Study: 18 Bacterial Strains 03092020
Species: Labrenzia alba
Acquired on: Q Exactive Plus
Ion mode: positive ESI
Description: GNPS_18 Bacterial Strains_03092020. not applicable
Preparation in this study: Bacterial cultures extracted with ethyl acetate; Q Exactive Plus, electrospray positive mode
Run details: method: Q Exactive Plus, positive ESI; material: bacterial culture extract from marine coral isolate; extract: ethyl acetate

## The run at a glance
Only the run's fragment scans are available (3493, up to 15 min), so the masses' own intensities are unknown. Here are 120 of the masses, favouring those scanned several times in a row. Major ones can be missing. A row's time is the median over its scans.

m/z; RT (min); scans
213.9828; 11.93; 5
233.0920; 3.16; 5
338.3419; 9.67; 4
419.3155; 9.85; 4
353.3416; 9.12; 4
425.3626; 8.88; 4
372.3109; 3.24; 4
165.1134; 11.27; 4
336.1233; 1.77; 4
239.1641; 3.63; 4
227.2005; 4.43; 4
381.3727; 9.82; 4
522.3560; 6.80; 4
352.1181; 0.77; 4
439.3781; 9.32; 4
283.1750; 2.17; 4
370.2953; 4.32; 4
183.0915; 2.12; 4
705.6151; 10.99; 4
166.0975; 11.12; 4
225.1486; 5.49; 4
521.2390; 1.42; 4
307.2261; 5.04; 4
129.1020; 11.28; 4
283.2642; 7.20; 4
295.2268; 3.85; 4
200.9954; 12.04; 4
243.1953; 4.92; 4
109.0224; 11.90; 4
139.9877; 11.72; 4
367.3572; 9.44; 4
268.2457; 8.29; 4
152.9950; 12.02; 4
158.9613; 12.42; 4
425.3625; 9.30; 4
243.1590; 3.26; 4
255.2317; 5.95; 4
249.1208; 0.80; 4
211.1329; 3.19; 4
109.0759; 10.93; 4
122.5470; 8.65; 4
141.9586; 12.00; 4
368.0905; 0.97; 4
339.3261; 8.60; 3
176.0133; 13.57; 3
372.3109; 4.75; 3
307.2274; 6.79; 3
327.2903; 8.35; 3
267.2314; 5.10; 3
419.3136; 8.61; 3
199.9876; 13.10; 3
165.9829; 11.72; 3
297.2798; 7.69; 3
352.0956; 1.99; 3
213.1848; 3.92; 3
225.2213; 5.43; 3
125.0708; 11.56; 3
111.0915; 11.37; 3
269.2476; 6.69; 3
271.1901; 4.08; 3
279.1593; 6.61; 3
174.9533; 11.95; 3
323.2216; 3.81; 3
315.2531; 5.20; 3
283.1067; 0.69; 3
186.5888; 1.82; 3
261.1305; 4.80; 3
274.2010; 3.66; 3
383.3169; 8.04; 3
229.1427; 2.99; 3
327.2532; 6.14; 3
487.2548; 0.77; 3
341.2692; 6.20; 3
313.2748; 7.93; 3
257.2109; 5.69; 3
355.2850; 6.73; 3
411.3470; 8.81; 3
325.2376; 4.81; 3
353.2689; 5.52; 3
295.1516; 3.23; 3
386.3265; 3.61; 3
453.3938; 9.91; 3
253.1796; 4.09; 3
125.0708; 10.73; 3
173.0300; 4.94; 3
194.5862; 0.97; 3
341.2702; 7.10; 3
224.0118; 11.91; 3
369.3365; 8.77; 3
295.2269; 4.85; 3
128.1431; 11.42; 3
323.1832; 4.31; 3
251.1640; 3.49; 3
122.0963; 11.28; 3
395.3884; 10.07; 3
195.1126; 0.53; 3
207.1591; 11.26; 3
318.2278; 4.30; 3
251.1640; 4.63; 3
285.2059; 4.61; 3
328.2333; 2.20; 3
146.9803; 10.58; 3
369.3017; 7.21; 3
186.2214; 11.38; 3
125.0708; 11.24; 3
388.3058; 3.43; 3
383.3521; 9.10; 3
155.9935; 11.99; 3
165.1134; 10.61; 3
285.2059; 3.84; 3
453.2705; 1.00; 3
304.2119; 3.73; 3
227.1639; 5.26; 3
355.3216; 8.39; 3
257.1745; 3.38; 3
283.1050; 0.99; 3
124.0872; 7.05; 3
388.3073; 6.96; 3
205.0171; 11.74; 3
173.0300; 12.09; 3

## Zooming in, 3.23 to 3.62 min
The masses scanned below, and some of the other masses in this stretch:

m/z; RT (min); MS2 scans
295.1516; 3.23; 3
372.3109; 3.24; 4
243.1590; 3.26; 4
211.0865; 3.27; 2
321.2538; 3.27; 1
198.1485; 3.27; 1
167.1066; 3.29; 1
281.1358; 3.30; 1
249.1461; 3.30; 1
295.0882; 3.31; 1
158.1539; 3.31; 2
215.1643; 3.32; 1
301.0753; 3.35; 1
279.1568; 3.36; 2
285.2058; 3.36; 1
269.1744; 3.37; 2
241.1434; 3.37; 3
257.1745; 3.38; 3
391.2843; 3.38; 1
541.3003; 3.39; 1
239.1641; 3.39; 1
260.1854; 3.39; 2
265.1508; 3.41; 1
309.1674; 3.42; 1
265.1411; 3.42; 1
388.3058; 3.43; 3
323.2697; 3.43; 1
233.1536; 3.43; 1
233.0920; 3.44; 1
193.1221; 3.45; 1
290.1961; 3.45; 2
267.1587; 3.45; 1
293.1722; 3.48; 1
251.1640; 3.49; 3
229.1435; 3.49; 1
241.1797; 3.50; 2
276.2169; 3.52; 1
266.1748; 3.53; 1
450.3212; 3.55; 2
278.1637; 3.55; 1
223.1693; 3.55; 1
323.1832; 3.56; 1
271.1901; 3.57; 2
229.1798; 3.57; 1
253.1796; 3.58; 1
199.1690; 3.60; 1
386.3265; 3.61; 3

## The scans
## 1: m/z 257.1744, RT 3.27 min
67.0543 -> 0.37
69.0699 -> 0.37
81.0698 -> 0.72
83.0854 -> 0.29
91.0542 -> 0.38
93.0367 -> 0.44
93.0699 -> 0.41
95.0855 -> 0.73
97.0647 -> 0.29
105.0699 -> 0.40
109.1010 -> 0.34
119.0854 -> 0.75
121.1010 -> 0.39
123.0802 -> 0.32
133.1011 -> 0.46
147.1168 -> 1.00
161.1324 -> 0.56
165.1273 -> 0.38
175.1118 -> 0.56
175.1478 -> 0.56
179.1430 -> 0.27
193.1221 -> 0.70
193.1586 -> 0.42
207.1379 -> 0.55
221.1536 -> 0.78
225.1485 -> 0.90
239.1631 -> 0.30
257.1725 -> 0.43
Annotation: C14H25O4+; most likely C14H24O4 as [M+H]+. No structure assigned.
Peak formulas, by exact mass:
257.1725: precursor
239.1631: C14H23O3+
225.1485: C13H21O3+
221.1536: C14H21O2+
207.1379: C13H19O2+
193.1586: C13H21O+
193.1221: C12H17O2+
179.1430: C12H19O+
175.1478: C13H19+
175.1118: C12H15O+
165.1273: C11H17O+
161.1324: C12H17+
147.1168: C11H15+
133.1011: C10H13+
123.0802: C8H11O+
119.0854: C9H11+
109.1010: C8H13+
105.0699: C8H9+
97.0647: C6H9O+
95.0855: C7H11+
93.0699: C7H9+
91.0542: C7H7+
83.0854: C6H11+
81.0698: C6H9+
69.0699: C5H9+
67.0543: C5H7+

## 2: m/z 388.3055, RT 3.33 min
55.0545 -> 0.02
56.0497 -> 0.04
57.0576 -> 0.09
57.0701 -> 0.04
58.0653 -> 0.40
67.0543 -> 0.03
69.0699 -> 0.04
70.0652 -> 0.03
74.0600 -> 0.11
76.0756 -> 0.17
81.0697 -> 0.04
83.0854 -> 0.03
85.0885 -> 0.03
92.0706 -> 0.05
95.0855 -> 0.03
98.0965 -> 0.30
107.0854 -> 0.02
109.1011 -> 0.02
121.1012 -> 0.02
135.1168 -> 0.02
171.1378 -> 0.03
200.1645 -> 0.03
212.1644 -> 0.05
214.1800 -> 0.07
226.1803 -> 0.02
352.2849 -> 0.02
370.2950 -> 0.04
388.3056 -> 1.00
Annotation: Best ion formula, uncertain: C21H42NO5+. A better scan would help confirm this.
Peak formulas, by exact mass:
388.3056: precursor
370.2950: C21H40NO4+
352.2849: C21H38NO3+
226.1803: C13H24NO2+
214.1800: C12H24NO2+
212.1644: C12H22NO2+
200.1645: C11H22NO2+
171.1378: C10H19O2+
135.1168: C10H15+
109.1011: C8H13+
107.0854: C8H11+
98.0965: C6H12N+
95.0855: C7H11+
92.0706: C3H10NO2+
83.0854: C6H11+
81.0697: C6H9+
76.0756: C3H10NO+
74.0600: C3H8NO+
70.0652: C4H8N+
69.0699: C5H9+
67.0543: C5H7+
58.0653: C3H8N+
57.0701: C4H9+
56.0497: C3H6N+
55.0545: C4H7+

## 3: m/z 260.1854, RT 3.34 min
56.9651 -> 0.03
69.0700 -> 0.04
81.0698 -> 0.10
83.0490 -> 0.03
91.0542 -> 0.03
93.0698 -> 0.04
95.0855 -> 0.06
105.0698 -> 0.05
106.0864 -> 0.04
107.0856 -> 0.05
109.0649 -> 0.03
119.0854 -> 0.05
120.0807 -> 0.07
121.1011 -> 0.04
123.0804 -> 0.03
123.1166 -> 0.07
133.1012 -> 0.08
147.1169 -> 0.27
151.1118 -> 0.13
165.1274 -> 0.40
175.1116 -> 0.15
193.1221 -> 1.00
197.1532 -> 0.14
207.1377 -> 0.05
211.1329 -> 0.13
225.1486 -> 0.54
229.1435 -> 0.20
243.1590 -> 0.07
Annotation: Ion formula C13H26NO4+; adduct and structure open.
Peak formulas, by exact mass:
243.1590: C13H23O4+
229.1435: C12H21O4+
225.1486: C13H21O3+
211.1329: C12H19O3+
207.1377: C13H19O2+
197.1532: C12H21O2+
193.1221: C12H17O2+
175.1116: C12H15O+
165.1274: C11H17O+
151.1118: C10H15O+
147.1169: C11H15+
133.1012: C10H13+
123.1166: C9H15+
119.0854: C9H11+
107.0856: C8H11+
105.0698: C8H9+
95.0855: C7H11+
93.0698: C7H9+
81.0698: C6H9+

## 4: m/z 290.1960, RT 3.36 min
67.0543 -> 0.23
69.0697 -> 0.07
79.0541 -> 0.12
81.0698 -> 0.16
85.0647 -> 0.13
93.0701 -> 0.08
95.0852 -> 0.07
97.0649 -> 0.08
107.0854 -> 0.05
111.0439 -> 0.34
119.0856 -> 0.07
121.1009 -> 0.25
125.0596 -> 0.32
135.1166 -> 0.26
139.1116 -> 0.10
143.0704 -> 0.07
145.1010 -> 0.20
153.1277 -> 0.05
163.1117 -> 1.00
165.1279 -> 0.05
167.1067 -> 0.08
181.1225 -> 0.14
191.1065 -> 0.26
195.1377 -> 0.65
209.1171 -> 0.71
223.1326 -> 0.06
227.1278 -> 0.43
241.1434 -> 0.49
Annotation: C14H28NO5+; most likely C14H24O5 as [M+NH4]+. No structure assigned.
Ranked candidates for C14H24O5 [M+NH4]+:
dimethyl 6-oxododecanedioate, COC(=O)CCCCCC(=O)CCCCC(=O)OC: 0.10
other: 0.90
Peak formulas, by exact mass:
241.1434: C13H21O4+
227.1278: C12H19O4+
223.1326: C13H19O3+
209.1171: C12H17O3+
195.1377: C12H19O2+
191.1065: C12H15O2+
181.1225: C11H17O2+
165.1279: C11H17O+
163.1117: C11H15O+
153.1277: C10H17O+
145.1010: C11H13+
143.0704: C7H11O3+
139.1116: C9H15O+
135.1166: C10H15+
125.0596: C7H9O2+
119.0856: C9H11+
111.0439: C6H7O2+
107.0854: C8H11+
97.0649: C6H9O+
95.0852: C7H11+
93.0701: C7H9+
85.0647: C5H9O+
81.0698: C6H9+
79.0541: C6H7+
69.0697: C5H9+
67.0543: C5H7+

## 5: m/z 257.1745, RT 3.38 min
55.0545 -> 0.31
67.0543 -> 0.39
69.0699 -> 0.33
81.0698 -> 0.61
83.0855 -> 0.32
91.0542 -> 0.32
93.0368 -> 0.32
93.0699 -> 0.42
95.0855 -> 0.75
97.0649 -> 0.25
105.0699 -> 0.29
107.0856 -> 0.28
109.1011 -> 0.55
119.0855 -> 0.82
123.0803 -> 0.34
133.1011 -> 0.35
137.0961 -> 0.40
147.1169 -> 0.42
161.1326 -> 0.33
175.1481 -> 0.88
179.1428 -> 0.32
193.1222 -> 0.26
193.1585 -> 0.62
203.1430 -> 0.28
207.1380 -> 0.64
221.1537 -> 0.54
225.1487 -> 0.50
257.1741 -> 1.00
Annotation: Ion formula C14H25O4+; adduct and structure open.
Peak formulas, by exact mass:
257.1741: precursor
225.1487: C13H21O3+
221.1537: C14H21O2+
207.1380: C13H19O2+
203.1430: C14H19O+
193.1585: C13H21O+
193.1222: C12H17O2+
179.1428: C12H19O+
175.1481: C13H19+
161.1326: C12H17+
147.1169: C11H15+
137.0961: C9H13O+
133.1011: C10H13+
123.0803: C8H11O+
119.0855: C9H11+
109.1011: C8H13+
107.0856: C8H11+
105.0699: C8H9+
97.0649: C6H9O+
95.0855: C7H11+
93.0699: C7H9+
91.0542: C7H7+
83.0855: C6H11+
81.0698: C6H9+
69.0699: C5H9+
67.0543: C5H7+
55.0545: C4H7+

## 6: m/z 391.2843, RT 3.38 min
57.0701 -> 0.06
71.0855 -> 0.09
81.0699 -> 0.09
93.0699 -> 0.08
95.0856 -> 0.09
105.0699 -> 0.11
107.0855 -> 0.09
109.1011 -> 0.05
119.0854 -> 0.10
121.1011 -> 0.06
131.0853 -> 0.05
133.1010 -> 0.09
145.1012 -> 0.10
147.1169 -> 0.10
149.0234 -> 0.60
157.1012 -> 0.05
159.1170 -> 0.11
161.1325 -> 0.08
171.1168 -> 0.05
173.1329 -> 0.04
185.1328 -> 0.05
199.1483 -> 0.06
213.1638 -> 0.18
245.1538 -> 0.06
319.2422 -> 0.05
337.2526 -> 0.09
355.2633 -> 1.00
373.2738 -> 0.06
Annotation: C24H39O4+; most likely C24H38O4 as [M+H]+. No structure assigned. Likely class: Steroids and steroid derivatives.
Ranked candidates for C24H38O4 [M+H]+:
CC(CCC(=O)O)C1CCC2C3CC(=O)C4CC(O)CCC4(C)C3CCC12C: 0.09
3beta,7beta-Dihydroxychol-5-en-24-oic Acid, CC(CCC(=O)O)C1CCC2C3C(O)C=C4CC(O)CCC4(C)C3CCC12C: 0.05
other: 0.86
Peak formulas, by exact mass:
373.2738: C24H37O3+
355.2633: C24H35O2+
337.2526: C24H33O+
319.2422: C24H31+
245.1538: C16H21O2+
213.1638: C16H21+
199.1483: C15H19+
185.1328: C14H17+
173.1329: C13H17+
171.1168: C13H15+
161.1325: C12H17+
159.1170: C12H15+
157.1012: C12H13+
149.0234: C8H5O3+
147.1169: C11H15+
145.1012: C11H13+
133.1010: C10H13+
131.0853: C10H11+
119.0854: C9H11+
109.1011: C8H13+
107.0855: C8H11+
105.0699: C8H9+
95.0856: C7H11+
93.0699: C7H9+
81.0699: C6H9+
71.0855: C5H11+
57.0701: C4H9+

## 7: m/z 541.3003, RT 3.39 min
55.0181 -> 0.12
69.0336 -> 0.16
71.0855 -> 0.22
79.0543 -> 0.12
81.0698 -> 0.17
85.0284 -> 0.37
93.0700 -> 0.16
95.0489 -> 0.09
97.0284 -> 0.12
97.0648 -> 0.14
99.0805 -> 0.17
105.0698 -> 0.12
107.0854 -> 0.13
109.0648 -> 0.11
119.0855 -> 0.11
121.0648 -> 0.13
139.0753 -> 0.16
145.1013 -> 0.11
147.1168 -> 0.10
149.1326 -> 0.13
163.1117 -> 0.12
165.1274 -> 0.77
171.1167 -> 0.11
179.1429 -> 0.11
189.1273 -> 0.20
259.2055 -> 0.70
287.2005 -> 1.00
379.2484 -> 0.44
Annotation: Best ion formula, uncertain: C28H45O10+.
Peak formulas, by exact mass:
379.2484: C22H35O5+
287.2005: C19H27O2+
259.2055: C18H27O+
189.1273: C13H17O+
179.1429: C12H19O+
171.1167: C13H15+
165.1274: C11H17O+
163.1117: C11H15O+
149.1326: C11H17+
147.1168: C11H15+
145.1013: C11H13+
139.0753: C8H11O2+
121.0648: C8H9O+
119.0855: C9H11+
109.0648: C7H9O+
107.0854: C8H11+
105.0698: C8H9+
99.0805: C6H11O+
97.0648: C6H9O+
97.0284: C5H5O2+
95.0489: C6H7O+
93.0700: C7H9+
85.0284: C4H5O2+
81.0698: C6H9+
79.0543: C6H7+
71.0855: C5H11+
69.0336: C4H5O+
55.0181: C3H3O+

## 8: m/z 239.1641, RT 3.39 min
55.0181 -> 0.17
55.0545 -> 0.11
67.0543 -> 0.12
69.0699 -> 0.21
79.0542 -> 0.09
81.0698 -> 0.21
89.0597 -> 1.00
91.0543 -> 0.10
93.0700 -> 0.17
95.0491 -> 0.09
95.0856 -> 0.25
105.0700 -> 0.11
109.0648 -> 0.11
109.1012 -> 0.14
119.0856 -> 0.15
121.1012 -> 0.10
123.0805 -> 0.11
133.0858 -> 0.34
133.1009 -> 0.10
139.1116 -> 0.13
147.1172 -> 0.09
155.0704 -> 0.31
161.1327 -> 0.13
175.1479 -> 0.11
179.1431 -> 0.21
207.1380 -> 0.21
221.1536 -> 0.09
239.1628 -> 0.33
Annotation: Appears at about the same time as scan 1, and the two masses fit one molecule, C14H24O4, as [M+H]+ there and [M+H-H2O]+ here. So this ion is probably C14H23O3+.
Peak formulas, by exact mass:
239.1628: precursor
221.1536: C14H21O2+
207.1380: C13H19O2+
179.1431: C12H19O+
175.1479: C13H19+
161.1327: C12H17+
155.0704: C8H11O3+
147.1172: C11H15+
139.1116: C9H15O+
133.1009: C10H13+
123.0805: C8H11O+
119.0856: C9H11+
109.1012: C8H13+
109.0648: C7H9O+
105.0700: C8H9+
95.0856: C7H11+
95.0491: C6H7O+
93.0700: C7H9+
91.0543: C7H7+
81.0698: C6H9+
79.0542: C6H7+
69.0699: C5H9+
67.0543: C5H7+
55.0545: C4H7+
55.0181: C3H3O+

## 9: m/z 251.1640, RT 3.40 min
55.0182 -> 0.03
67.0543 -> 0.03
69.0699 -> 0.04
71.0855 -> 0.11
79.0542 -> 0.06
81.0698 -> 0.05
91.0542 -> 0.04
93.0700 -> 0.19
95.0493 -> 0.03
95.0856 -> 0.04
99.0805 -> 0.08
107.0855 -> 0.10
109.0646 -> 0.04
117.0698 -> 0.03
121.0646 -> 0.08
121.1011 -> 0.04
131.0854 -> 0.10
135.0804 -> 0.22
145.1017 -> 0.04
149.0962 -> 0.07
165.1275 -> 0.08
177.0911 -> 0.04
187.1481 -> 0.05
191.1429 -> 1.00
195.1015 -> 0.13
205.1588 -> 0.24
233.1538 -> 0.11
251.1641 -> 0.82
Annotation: Ion formula C15H23O3+; adduct and structure open.
Peak formulas, by exact mass:
251.1641: precursor
233.1538: C15H21O2+
205.1588: C14H21O+
195.1015: C11H15O3+
191.1429: C13H19O+
187.1481: C14H19+
165.1275: C11H17O+
149.0962: C10H13O+
135.0804: C9H11O+
131.0854: C10H11+
121.0646: C8H9O+
109.0646: C7H9O+
107.0855: C8H11+
99.0805: C6H11O+
95.0856: C7H11+
93.0700: C7H9+
91.0542: C7H7+
81.0698: C6H9+
79.0542: C6H7+
71.0855: C5H11+

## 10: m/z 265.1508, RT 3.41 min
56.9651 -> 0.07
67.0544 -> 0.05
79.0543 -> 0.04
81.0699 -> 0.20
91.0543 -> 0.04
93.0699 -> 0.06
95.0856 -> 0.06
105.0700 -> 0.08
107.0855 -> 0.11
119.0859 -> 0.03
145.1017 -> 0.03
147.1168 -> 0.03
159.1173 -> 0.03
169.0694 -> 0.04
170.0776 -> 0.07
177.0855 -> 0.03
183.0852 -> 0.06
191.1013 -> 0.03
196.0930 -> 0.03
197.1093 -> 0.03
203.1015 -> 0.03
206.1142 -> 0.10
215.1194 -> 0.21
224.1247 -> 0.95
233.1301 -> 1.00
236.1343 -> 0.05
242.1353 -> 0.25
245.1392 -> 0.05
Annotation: Small ions: 107.0855 C8H11+, 95.0856 C7H11+, 93.0699 C7H9+, 81.0699 C6H9+, 67.0544 C5H7+. No formula scored well. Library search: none.

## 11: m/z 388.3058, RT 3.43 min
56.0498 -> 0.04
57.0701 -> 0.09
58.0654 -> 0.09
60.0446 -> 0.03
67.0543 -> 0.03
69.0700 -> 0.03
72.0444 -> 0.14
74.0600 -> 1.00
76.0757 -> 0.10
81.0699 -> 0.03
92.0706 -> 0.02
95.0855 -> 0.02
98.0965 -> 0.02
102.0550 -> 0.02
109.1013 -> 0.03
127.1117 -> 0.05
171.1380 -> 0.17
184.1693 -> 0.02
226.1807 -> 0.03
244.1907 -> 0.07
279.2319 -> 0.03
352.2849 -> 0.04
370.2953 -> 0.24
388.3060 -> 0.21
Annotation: C21H42NO5+; most likely C21H41NO5 as [M+H]+. No structure assigned.
Peak formulas, by exact mass:
388.3060: precursor
370.2953: C21H40NO4+
244.1907: C13H26NO3+
171.1380: C10H19O2+
127.1117: C8H15O+
76.0757: C3H10NO+
74.0600: C3H8NO+
72.0444: C3H6NO+
58.0654: C3H8N+
57.0701: C4H9+

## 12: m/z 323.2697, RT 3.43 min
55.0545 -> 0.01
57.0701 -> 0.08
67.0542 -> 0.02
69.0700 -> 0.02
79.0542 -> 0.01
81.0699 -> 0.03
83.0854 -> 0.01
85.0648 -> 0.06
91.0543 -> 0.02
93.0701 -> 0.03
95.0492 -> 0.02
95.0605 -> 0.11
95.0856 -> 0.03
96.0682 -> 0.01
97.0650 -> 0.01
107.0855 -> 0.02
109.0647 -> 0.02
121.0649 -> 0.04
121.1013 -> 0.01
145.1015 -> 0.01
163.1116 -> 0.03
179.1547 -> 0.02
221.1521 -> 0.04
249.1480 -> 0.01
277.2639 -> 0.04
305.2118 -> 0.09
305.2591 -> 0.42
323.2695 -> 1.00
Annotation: Best ion formula, uncertain: C19H35N2O2+.
Peak formulas, by exact mass:
323.2695: precursor
305.2591: C19H33N2O+
277.2639: C18H33N2+
179.1547: C11H19N2+
163.1116: C11H15O+
121.0649: C8H9O+
109.0647: C7H9O+
107.0855: C8H11+
95.0856: C7H11+
95.0605: C5H7N2+
95.0492: C6H7O+
93.0701: C7H9+
85.0648: C5H9O+
81.0699: C6H9+
69.0700: C5H9+
67.0542: C5H7+
57.0701: C4H9+

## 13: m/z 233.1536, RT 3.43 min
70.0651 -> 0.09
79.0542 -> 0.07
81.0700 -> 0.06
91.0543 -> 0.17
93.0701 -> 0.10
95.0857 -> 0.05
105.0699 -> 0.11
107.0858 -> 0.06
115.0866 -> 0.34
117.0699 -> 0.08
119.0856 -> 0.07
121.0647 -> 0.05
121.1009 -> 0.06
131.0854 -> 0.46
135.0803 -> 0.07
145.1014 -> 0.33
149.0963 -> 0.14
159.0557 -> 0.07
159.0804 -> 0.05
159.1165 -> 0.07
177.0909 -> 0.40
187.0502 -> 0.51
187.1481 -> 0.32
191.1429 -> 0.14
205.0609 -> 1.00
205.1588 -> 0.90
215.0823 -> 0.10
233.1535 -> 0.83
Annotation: Ion formula C15H21O2+; adduct and structure open.
Ranked candidates for C15H20O2 [M+H]+:
C=C1C2=C(C)C(=O)OC2CC2(C)CCCCC12: 0.07
Isovelleral, CC1(C)CC2C=C(C=O)C3(C=O)CC3(C)C2C1: 0.07
other: 0.86
Peak formulas, by exact mass:
233.1535: precursor
205.1588: C14H21O+
191.1429: C13H19O+
187.1481: C14H19+
177.0909: C11H13O2+
159.1165: C12H15+
159.0804: C11H11O+
149.0963: C10H13O+
145.1014: C11H13+
135.0803: C9H11O+
131.0854: C10H11+
121.0647: C8H9O+
119.0856: C9H11+
117.0699: C9H9+
107.0858: C8H11+
105.0699: C8H9+
95.0857: C7H11+
93.0701: C7H9+
91.0543: C7H7+
81.0700: C6H9+
79.0542: C6H7+

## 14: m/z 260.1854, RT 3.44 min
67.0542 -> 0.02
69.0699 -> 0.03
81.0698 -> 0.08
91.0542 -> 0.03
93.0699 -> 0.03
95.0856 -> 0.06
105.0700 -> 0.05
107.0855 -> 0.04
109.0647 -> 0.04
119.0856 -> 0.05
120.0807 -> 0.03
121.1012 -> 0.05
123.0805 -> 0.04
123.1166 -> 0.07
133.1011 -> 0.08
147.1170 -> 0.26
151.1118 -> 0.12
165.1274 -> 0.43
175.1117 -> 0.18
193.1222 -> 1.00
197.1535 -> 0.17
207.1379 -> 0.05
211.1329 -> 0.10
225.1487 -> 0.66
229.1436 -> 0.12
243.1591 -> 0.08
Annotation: Ion formula C13H26NO4+; adduct and structure open.
Peak formulas, by exact mass:
243.1591: C13H23O4+
229.1436: C12H21O4+
225.1487: C13H21O3+
211.1329: C12H19O3+
207.1379: C13H19O2+
197.1535: C12H21O2+
193.1222: C12H17O2+
175.1117: C12H15O+
165.1274: C11H17O+
151.1118: C10H15O+
147.1170: C11H15+
133.1011: C10H13+
123.1166: C9H15+
119.0856: C9H11+
107.0855: C8H11+
105.0700: C8H9+
95.0856: C7H11+
81.0698: C6H9+

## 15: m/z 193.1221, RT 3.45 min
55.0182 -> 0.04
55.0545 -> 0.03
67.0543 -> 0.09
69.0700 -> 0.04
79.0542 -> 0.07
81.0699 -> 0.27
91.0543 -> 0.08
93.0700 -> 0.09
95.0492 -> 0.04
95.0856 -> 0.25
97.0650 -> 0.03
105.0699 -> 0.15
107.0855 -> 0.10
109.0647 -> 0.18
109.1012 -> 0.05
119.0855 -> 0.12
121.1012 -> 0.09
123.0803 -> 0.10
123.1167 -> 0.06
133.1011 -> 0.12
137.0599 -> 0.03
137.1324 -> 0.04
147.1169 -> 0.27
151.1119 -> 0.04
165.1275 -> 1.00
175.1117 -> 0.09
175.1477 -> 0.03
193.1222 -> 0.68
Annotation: Ion formula C12H17O2+; adduct and structure open.
Peak formulas, by exact mass:
193.1222: precursor
175.1117: C12H15O+
165.1275: C11H17O+
147.1169: C11H15+
133.1011: C10H13+
123.1167: C9H15+
123.0803: C8H11O+
119.0855: C9H11+
109.1012: C8H13+
109.0647: C7H9O+
107.0855: C8H11+
105.0699: C8H9+
95.0856: C7H11+
95.0492: C6H7O+
93.0700: C7H9+
91.0543: C7H7+
81.0699: C6H9+
79.0542: C6H7+
67.0543: C5H7+

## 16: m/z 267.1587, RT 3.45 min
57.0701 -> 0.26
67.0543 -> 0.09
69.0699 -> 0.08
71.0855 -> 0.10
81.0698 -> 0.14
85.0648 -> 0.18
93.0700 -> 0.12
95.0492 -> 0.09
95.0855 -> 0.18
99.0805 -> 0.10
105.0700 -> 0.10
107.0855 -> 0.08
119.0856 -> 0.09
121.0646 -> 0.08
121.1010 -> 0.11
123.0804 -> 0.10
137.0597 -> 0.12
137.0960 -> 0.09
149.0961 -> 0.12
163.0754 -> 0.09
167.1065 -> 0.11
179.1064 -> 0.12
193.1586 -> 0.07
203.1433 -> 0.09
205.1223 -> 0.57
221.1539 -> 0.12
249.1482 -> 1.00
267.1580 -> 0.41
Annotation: Ion formula C15H23O4+; adduct and structure open.
Peak formulas, by exact mass:
267.1580: precursor
249.1482: C15H21O3+
221.1539: C14H21O2+
205.1223: C13H17O2+
203.1433: C14H19O+
193.1586: C13H21O+
179.1064: C11H15O2+
167.1065: C10H15O2+
163.0754: C10H11O2+
149.0961: C10H13O+
137.0960: C9H13O+
137.0597: C8H9O2+
123.0804: C8H11O+
121.0646: C8H9O+
119.0856: C9H11+
107.0855: C8H11+
105.0700: C8H9+
99.0805: C6H11O+
95.0855: C7H11+
95.0492: C6H7O+
93.0700: C7H9+
85.0648: C5H9O+
81.0698: C6H9+
71.0855: C5H11+
69.0699: C5H9+
67.0543: C5H7+
57.0701: C4H9+

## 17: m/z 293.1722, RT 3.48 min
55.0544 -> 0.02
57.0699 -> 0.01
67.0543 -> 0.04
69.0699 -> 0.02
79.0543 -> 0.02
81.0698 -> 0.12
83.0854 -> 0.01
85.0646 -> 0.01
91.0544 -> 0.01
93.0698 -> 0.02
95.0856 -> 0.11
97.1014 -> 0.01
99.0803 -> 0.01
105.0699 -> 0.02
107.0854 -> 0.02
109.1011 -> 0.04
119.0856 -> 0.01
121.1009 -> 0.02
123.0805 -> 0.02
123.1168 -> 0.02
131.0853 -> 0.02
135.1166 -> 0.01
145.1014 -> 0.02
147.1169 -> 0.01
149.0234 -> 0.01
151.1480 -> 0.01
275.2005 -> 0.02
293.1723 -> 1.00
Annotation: Best ion formula, uncertain: C15H26NaO4+. Another ion of the same compound would help confirm this.
Peak formulas, by exact mass:
293.1723: precursor
151.1480: C11H19+
147.1169: C11H15+
145.1014: C11H13+
135.1166: C10H15+
131.0853: C10H11+
123.1168: C9H15+
123.0805: C8H11O+
119.0856: C9H11+
109.1011: C8H13+
107.0854: C8H11+
105.0699: C8H9+
99.0803: C6H11O+
97.1014: C7H13+
95.0856: C7H11+
93.0698: C7H9+
91.0544: C7H7+
85.0646: C5H9O+
83.0854: C6H11+
81.0698: C6H9+
79.0543: C6H7+
69.0699: C5H9+
67.0543: C5H7+
57.0699: C4H9+
55.0544: C4H7+

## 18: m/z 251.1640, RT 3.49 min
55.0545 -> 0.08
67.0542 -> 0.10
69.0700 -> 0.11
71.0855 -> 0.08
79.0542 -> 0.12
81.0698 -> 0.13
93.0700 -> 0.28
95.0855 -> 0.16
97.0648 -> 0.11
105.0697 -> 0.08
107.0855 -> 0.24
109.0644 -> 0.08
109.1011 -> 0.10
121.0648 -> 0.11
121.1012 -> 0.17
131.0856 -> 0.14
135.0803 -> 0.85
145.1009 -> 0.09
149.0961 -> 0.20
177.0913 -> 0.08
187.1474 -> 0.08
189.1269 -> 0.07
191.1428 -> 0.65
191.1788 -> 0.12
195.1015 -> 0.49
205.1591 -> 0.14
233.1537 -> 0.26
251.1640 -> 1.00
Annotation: C15H23O3+; most likely C15H22O3 as [M+H]+. No structure assigned.
Peak formulas, by exact mass:
251.1640: precursor
233.1537: C15H21O2+
205.1591: C14H21O+
195.1015: C11H15O3+
191.1428: C13H19O+
189.1269: C13H17O+
187.1474: C14H19+
177.0913: C11H13O2+
149.0961: C10H13O+
145.1009: C11H13+
135.0803: C9H11O+
131.0856: C10H11+
121.0648: C8H9O+
109.1011: C8H13+
109.0644: C7H9O+
107.0855: C8H11+
105.0697: C8H9+
97.0648: C6H9O+
95.0855: C7H11+
93.0700: C7H9+
81.0698: C6H9+
79.0542: C6H7+
71.0855: C5H11+
69.0700: C5H9+
67.0542: C5H7+
55.0545: C4H7+

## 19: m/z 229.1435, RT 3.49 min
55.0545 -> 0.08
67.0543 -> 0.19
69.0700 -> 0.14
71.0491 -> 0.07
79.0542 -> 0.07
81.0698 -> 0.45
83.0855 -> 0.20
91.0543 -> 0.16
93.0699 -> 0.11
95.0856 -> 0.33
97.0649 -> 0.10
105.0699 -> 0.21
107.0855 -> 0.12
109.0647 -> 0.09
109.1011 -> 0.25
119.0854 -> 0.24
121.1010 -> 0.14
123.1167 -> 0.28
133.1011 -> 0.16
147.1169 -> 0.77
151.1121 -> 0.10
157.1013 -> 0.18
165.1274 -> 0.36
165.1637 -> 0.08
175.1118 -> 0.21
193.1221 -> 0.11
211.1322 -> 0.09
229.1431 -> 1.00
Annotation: FA 12:2;O2, C12H20O4, [M+H]+ (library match). Belongs to fatty acid.
Peak formulas, by exact mass:
229.1431: precursor
193.1221: C12H17O2+
175.1118: C12H15O+
165.1274: C11H17O+
157.1013: C12H13+
147.1169: C11H15+
133.1011: C10H13+
123.1167: C9H15+
119.0854: C9H11+
109.1011: C8H13+
109.0647: C7H9O+
107.0855: C8H11+
105.0699: C8H9+
97.0649: C6H9O+
95.0856: C7H11+
93.0699: C7H9+
91.0543: C7H7+
83.0855: C6H11+
81.0698: C6H9+
79.0542: C6H7+
71.0491: C4H7O+
69.0700: C5H9+
67.0543: C5H7+
55.0545: C4H7+

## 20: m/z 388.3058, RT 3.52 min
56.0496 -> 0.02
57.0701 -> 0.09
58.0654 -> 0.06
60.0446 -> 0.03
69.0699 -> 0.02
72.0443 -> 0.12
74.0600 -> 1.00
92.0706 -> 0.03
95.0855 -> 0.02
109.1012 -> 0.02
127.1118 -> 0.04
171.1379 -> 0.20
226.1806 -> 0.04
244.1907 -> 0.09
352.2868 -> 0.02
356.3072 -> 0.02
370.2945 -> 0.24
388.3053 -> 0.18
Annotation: C21H42NO5+; most likely C21H41NO5 as [M+H]+. No structure assigned.
Peak formulas, by exact mass:
388.3053: precursor
370.2945: C21H40NO4+
244.1907: C13H26NO3+
226.1806: C13H24NO2+
171.1379: C10H19O2+
74.0600: C3H8NO+
72.0443: C3H6NO+
58.0654: C3H8N+
57.0701: C4H9+

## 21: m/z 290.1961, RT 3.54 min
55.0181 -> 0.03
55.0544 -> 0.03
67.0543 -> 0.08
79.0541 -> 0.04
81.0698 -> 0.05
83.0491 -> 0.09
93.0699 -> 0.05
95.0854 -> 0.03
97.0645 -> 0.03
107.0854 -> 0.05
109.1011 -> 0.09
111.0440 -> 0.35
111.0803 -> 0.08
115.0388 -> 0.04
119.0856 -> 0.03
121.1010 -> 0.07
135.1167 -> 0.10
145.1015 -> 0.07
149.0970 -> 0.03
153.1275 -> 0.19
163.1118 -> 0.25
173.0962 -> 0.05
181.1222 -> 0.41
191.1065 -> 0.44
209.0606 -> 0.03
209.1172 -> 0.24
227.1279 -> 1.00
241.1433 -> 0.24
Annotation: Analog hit: 4-Oxododecanedioic acid | O=C(O)CCCCCCCC(=O)CCC(=O)O | [M+NH4]+ | delta +28.0313 | +C2H4. That gives C14H24O5 ([M+NH4]+). Reads as C2H4 more (chain two carbons longer, or two methyls). Treat the relationship as a lead only.
Peak formulas, by exact mass:
227.1279: C12H19O4+
209.1172: C12H17O3+
191.1065: C12H15O2+
181.1222: C11H17O2+
173.0962: C12H13O+
163.1118: C11H15O+
153.1275: C10H17O+
149.0970: C10H13O+
145.1015: C11H13+
135.1167: C10H15+
119.0856: C9H11+
111.0803: C7H11O+
111.0440: C6H7O2+
109.1011: C8H13+
107.0854: C8H11+
97.0645: C6H9O+
95.0854: C7H11+
93.0699: C7H9+
83.0491: C5H7O+
79.0541: C6H7+

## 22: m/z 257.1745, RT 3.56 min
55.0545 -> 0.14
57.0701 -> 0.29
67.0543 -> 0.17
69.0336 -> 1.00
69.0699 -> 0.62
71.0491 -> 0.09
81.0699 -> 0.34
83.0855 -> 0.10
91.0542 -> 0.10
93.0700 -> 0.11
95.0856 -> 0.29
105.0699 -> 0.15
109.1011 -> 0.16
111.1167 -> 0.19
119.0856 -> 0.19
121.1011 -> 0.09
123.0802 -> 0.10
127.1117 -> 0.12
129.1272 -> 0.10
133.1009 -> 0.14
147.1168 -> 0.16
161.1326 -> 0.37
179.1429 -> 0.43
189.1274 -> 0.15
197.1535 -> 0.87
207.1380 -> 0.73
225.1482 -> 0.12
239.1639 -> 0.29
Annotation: Ion formula C14H25O4+; adduct and structure open.
Peak formulas, by exact mass:
239.1639: C14H23O3+
225.1482: C13H21O3+
207.1380: C13H19O2+
197.1535: C12H21O2+
189.1274: C13H17O+
179.1429: C12H19O+
161.1326: C12H17+
147.1168: C11H15+
133.1009: C10H13+
129.1272: C8H17O+
127.1117: C8H15O+
123.0802: C8H11O+
119.0856: C9H11+
111.1167: C8H15+
109.1011: C8H13+
105.0699: C8H9+
95.0856: C7H11+
93.0700: C7H9+
91.0542: C7H7+
83.0855: C6H11+
81.0699: C6H9+
71.0491: C4H7O+
69.0699: C5H9+
69.0336: C4H5O+
67.0543: C5H7+
57.0701: C4H9+
55.0545: C4H7+

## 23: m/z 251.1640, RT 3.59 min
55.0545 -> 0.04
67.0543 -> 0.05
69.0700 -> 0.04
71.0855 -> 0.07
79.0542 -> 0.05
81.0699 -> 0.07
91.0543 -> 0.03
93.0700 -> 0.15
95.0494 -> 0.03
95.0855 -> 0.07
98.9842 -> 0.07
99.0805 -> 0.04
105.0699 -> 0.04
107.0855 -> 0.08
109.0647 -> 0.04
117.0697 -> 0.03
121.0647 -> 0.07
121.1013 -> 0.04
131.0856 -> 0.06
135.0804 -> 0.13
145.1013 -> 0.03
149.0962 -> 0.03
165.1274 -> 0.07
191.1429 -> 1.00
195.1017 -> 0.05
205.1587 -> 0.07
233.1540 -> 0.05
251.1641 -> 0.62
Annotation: Ion formula C15H23O3+; adduct and structure open.
Peak formulas, by exact mass:
251.1641: precursor
233.1540: C15H21O2+
205.1587: C14H21O+
195.1017: C11H15O3+
191.1429: C13H19O+
165.1274: C11H17O+
135.0804: C9H11O+
131.0856: C10H11+
121.0647: C8H9O+
107.0855: C8H11+
95.0855: C7H11+
93.0700: C7H9+
81.0699: C6H9+
79.0542: C6H7+
71.0855: C5H11+
67.0543: C5H7+

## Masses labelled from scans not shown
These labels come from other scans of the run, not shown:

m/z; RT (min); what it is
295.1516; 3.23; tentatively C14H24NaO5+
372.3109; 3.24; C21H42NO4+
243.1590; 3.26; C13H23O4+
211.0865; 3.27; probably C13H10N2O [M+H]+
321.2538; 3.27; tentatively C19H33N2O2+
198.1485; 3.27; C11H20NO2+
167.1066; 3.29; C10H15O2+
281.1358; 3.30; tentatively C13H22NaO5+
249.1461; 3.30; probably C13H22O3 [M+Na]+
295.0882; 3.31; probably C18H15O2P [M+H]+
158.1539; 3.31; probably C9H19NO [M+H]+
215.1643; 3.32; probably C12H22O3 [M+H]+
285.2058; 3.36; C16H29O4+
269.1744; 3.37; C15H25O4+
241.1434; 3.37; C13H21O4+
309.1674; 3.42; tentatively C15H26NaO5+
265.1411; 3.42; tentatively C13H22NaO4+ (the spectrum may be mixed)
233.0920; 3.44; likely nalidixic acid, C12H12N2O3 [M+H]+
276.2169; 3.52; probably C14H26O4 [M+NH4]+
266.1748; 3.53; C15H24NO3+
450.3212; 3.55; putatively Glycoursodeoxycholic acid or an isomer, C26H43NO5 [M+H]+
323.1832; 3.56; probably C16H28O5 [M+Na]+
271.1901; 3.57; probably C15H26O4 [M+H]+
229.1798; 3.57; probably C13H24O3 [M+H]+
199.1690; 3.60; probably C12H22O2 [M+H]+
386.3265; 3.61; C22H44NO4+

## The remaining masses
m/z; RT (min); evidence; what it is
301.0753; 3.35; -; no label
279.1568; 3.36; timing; probably [M+Na]+ of the molecule that gives 257.1745 (C14H24O4)
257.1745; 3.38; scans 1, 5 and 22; probably C14H24O4 [M+H]+
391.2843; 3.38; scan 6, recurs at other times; probably C24H38O4 [M+H]+ (perhaps background, or a peak's tail)
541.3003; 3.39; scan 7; tentatively C28H45O10+
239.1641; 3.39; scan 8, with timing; probably [M+H-H2O]+ of the molecule that gives 257.1745 (C14H24O4)
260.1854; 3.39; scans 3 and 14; C13H26NO4+
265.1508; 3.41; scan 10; no label
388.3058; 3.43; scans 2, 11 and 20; probably C21H41NO5 [M+H]+
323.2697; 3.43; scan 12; tentatively C19H35N2O2+
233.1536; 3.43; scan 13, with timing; probably [M+H-H2O]+ of the molecule that gives 251.1640 (C15H22O3)
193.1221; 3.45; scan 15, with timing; probably [M+H-2H2O]+ of the molecule that gives 229.1435 (putatively FA 12:2;O2)
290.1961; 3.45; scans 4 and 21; probably C14H24O5 [M+NH4]+
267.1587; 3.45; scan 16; C15H23O4+
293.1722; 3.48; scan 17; tentatively C15H26NaO4+
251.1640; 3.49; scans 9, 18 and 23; probably C15H22O3 [M+H]+
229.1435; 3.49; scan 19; putatively FA 12:2;O2, C12H20O4 [M+H]+
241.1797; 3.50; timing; probably [M+H-H2O]+ of the molecule that gives 276.2169 (C14H26O4)
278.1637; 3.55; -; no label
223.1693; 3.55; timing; probably [M+H-2H2O]+ of the molecule that gives 276.2169 (C14H26O4)
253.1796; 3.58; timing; probably [M+H-H2O]+ of the molecule that gives 271.1901 (C15H26O4)

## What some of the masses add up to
- At 3.38 min, 3 masses probably come from one molecule, C14H24O4: 257.1745 [M+H]+, 279.1568 [M+Na]+ and 239.1641 [M+H-H2O]+.
- At 3.49 min, 2 masses probably come from one molecule, C15H22O3: 251.1640 [M+H]+ and 233.1536 [M+H-H2O]+.
- At 3.49 min, 2 masses probably come from one molecule, putatively FA 12:2;O2 (C12H20O4): 229.1435 [M+H]+ and 193.1221 [M+H-2H2O]+.
- At 3.52 min, 3 masses probably come from one molecule, C14H26O4: 276.2169 [M+NH4]+, 241.1797 [M+H-H2O]+ and 223.1693 [M+H-2H2O]+.
- At 3.57 min, 2 masses probably come from one molecule, C15H26O4: 271.1901 [M+H]+ and 253.1796 [M+H-H2O]+.